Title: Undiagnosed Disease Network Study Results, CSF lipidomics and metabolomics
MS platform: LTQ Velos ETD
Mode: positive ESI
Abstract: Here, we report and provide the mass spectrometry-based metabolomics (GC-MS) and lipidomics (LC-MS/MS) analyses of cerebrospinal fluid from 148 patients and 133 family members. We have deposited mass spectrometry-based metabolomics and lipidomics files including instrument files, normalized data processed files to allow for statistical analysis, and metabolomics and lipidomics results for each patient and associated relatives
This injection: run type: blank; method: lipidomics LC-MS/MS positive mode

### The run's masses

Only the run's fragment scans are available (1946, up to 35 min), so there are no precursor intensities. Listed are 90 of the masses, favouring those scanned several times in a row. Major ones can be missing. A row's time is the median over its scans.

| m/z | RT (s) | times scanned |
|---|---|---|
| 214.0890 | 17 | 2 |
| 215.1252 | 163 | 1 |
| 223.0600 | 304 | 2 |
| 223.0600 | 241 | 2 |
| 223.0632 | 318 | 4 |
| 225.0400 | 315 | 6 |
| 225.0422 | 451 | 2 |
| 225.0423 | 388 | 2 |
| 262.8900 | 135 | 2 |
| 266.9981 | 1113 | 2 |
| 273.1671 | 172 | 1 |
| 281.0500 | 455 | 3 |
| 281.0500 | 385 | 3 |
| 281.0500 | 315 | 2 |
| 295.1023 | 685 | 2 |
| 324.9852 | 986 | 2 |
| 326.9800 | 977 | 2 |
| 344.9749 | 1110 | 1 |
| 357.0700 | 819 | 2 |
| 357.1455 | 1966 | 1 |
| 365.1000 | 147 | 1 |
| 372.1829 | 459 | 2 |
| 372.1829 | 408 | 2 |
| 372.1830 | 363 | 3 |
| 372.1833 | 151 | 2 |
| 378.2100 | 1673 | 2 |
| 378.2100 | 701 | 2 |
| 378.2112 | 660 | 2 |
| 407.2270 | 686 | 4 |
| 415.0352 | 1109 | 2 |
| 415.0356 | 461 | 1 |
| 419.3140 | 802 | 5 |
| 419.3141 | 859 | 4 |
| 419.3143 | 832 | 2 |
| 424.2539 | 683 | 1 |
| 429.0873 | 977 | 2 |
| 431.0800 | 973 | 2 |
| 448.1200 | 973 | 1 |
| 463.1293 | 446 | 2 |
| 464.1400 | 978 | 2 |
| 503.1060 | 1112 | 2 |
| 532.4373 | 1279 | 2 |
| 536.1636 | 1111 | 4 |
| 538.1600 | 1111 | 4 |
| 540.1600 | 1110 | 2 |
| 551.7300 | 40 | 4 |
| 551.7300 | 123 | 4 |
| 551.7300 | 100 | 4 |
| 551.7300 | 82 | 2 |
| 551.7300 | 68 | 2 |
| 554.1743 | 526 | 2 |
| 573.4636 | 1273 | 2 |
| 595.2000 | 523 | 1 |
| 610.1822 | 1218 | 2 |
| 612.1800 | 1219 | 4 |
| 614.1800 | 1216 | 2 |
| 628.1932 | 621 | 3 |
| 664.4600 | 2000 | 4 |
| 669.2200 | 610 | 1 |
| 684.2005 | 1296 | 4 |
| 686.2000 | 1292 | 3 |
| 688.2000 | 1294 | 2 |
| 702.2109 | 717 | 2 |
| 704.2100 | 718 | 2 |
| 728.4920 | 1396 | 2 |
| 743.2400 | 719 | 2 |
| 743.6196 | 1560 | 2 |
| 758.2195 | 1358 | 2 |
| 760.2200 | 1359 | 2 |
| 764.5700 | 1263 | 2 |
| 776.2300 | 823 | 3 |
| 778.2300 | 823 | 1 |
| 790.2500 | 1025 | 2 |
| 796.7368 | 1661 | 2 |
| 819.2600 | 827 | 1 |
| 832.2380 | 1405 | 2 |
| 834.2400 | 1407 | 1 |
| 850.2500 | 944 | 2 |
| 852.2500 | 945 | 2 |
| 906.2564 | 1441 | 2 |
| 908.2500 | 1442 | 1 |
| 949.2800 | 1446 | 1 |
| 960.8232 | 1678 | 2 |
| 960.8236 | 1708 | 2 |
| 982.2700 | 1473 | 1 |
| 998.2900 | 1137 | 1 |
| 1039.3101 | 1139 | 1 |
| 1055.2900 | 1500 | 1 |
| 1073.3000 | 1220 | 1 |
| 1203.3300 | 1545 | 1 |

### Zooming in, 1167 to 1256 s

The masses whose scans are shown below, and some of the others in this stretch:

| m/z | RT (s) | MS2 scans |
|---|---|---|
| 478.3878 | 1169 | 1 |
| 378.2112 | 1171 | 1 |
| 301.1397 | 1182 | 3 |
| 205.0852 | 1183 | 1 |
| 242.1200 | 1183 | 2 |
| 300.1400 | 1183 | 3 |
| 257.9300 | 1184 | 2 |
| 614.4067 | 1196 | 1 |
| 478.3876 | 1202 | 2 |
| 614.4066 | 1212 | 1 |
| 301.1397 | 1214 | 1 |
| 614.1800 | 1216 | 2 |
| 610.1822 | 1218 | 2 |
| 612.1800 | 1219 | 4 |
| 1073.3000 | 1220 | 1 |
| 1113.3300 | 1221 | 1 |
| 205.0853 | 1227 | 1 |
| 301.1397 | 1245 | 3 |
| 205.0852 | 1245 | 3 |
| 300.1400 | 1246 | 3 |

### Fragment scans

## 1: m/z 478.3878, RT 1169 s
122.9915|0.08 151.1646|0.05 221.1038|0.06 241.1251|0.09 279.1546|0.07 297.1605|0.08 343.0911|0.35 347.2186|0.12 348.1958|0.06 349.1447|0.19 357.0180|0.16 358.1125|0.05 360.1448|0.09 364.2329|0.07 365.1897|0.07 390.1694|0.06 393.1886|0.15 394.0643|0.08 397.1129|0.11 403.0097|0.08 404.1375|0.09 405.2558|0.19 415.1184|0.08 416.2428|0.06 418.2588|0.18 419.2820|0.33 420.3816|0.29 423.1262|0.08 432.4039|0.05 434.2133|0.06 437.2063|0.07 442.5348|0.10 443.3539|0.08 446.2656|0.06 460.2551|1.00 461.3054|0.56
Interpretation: Tentative composition C29H52NO4+. This ion alone may not settle the call. Some main peaks are unassigned, so the spectrum may be mixed.

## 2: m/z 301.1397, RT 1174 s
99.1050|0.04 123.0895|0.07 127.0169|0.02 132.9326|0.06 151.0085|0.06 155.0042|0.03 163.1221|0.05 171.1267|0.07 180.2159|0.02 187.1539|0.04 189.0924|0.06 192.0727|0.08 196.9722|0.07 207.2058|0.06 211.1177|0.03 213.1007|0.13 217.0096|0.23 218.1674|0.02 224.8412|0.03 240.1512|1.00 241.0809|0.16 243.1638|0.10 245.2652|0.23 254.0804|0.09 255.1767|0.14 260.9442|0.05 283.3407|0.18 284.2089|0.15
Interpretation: Composition C16H22NaO4+; not identified further. This ion alone may not settle the call.

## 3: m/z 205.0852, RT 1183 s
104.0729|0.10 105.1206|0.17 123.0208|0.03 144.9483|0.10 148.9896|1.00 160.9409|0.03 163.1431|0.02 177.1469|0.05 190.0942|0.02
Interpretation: Tentative composition C12H13O3+. This scan alone may not settle the call. Some main peaks are unassigned, so the spectrum may be mixed.

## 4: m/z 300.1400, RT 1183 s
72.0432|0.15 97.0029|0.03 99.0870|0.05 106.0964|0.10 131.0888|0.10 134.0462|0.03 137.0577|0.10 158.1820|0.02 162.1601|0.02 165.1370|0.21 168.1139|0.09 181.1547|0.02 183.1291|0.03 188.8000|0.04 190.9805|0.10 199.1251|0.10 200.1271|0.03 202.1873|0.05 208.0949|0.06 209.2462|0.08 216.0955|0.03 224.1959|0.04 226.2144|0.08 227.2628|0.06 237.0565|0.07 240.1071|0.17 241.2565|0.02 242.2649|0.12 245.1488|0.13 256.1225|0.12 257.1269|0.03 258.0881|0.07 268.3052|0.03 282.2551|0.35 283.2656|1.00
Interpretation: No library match. No formula scored well. By mass alone: 106.0964 C3H12N3O+, 72.0432 C3H6NO+.

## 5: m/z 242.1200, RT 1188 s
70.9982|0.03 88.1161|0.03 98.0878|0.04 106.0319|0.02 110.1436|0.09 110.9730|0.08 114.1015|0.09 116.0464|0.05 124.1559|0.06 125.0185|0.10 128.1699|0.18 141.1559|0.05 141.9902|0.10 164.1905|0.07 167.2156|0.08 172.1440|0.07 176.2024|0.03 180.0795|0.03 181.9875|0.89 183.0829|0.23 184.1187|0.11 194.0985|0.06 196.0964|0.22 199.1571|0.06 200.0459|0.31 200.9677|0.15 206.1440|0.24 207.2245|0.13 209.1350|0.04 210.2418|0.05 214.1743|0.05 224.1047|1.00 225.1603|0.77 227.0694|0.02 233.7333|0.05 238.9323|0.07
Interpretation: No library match. No formula scored well. Mass differences fit HCl to 206.1440. By mass alone: 114.1015 C5H12N3+.

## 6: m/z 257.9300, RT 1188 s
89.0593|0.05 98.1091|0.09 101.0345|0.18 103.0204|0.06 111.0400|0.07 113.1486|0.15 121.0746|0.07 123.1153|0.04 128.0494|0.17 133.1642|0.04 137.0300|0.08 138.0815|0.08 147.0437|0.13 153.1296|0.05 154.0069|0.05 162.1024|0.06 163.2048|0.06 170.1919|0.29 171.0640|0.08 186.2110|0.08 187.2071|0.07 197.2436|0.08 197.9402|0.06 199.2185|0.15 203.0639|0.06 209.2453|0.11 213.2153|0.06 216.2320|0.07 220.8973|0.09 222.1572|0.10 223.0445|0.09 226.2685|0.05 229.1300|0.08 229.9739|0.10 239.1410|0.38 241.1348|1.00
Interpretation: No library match. No formula scored well.

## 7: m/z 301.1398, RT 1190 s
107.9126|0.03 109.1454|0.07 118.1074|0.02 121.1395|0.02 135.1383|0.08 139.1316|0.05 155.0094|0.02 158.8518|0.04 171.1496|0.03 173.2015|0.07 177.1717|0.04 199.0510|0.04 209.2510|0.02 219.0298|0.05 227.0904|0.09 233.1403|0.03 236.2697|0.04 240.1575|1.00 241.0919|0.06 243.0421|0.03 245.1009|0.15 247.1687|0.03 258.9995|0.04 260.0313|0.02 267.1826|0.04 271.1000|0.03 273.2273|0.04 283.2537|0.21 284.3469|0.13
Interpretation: Composition C16H22NaO4+; not identified further. This ion alone may not settle the call.

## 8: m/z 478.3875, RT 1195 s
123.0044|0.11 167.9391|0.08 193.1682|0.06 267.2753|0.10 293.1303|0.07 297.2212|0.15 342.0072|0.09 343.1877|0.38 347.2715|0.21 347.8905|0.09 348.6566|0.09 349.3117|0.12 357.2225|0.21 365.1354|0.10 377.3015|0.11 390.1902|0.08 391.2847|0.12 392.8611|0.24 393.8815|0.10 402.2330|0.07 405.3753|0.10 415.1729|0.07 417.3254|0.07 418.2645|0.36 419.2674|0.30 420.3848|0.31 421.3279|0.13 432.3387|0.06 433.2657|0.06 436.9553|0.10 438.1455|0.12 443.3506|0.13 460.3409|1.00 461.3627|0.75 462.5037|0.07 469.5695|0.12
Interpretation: Tentative composition C29H52NO4+. This ion alone may not settle the call. Some main peaks are unassigned, so the spectrum may be mixed.

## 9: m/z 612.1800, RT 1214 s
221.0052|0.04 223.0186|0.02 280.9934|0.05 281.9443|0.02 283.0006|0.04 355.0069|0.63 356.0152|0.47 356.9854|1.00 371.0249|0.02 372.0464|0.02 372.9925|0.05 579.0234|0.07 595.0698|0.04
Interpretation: Likely siloxane background ion. This scan alone may not settle the call.

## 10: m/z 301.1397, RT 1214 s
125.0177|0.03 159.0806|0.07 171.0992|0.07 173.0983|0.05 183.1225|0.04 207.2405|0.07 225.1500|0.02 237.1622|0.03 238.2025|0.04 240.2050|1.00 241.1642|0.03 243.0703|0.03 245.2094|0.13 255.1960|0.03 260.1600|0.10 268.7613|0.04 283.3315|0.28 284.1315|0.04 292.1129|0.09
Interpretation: Composition C16H22NaO4+; not identified further. This ion alone may not settle the call.

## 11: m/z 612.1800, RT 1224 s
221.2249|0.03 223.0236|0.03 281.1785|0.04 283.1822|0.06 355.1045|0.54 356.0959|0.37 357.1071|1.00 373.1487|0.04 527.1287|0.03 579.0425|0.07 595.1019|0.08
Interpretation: Likely siloxane background ion. This scan alone may not settle the call.

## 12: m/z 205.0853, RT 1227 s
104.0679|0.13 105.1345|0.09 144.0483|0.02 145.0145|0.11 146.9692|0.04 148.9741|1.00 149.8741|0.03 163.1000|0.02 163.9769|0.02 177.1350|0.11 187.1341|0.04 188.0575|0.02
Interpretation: Composition C12H13O3+; not identified further. This scan alone may not settle the call. Some main peaks are unassigned, so the spectrum may be mixed.

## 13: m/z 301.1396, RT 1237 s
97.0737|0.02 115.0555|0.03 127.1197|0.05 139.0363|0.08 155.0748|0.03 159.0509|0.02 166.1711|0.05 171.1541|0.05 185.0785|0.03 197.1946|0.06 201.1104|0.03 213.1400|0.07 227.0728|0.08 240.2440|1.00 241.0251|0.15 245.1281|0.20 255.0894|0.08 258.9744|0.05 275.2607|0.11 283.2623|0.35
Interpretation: Composition C16H22NaO4+; not identified further. This ion alone may not settle the call.

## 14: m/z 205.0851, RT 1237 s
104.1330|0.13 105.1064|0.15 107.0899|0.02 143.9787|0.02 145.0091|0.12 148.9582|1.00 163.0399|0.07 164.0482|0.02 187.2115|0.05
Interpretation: Tentative composition C12H13O3+. This scan alone may not settle the call. Some main peaks are unassigned, so the spectrum may be mixed.

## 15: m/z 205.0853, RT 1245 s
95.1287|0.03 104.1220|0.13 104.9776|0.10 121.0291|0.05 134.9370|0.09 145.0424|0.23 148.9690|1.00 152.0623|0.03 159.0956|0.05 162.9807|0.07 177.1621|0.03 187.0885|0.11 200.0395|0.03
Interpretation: Composition C12H13O3+; not identified further. This scan alone may not settle the call. Some main peaks are unassigned, so the spectrum may be mixed.

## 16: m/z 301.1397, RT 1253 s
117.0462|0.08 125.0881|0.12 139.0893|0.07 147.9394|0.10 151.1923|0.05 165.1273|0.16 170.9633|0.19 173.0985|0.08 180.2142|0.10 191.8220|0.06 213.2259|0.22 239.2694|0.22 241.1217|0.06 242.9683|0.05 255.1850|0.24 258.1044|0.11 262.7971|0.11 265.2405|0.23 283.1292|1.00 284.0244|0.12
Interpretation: Tentative composition C16H22NaO4+. This scan alone may not settle the call.

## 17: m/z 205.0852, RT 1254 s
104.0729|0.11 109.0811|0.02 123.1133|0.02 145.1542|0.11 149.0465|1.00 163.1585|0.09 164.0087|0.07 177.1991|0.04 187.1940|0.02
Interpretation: Tentative composition C12H13O3+. This scan alone may not settle the call. Some main peaks are unassigned, so the spectrum may be mixed.

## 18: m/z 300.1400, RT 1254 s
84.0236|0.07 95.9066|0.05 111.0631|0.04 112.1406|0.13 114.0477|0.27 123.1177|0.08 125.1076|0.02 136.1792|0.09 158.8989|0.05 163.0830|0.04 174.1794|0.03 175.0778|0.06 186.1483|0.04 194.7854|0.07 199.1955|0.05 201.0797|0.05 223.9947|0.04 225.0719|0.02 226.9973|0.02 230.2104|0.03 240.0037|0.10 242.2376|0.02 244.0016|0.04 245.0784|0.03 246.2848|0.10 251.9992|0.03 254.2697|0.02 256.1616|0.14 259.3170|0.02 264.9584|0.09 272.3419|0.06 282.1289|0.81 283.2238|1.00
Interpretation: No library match. No formula scored well. Mass differences fit H2O to 282.1289. By mass alone: 123.1177 C9H15+.

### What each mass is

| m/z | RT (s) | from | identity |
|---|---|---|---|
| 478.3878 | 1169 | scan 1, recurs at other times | tentatively C29H52NO4+ (the spectrum may be mixed) (perhaps background, or a peak's tail) |
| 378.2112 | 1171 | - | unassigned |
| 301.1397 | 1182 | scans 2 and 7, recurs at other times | probably C16H22NaO4+ (perhaps background, or a peak's tail) |
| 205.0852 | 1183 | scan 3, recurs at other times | tentatively C12H13O3+ (the spectrum may be mixed) (perhaps background, or a peak's tail) |
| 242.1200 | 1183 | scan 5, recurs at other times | unassigned (perhaps background, or a peak's tail) |
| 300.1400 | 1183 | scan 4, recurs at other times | unassigned (perhaps background, or a peak's tail) |
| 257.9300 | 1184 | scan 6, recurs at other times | unassigned (perhaps background, or a peak's tail) |
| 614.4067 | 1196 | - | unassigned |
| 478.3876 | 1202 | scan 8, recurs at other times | tentatively C29H52NO4+ (the spectrum may be mixed) (perhaps background, or a peak's tail) |
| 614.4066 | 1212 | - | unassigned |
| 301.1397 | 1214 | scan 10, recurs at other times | probably C16H22NaO4+ (perhaps background, or a peak's tail) |
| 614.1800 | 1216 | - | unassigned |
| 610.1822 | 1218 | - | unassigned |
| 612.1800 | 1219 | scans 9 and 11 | probably a siloxane background ion |
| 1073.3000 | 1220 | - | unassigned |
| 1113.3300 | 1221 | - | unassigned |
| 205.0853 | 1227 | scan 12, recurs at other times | probably C12H13O3+ (the spectrum may be mixed) (perhaps background, or a peak's tail) |
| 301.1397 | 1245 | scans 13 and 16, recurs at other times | probably C16H22NaO4+ (perhaps background, or a peak's tail) |
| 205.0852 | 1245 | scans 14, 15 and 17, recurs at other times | tentatively C12H13O3+ (the spectrum may be mixed) (perhaps background, or a peak's tail) |
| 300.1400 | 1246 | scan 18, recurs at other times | unassigned (perhaps background, or a peak's tail) |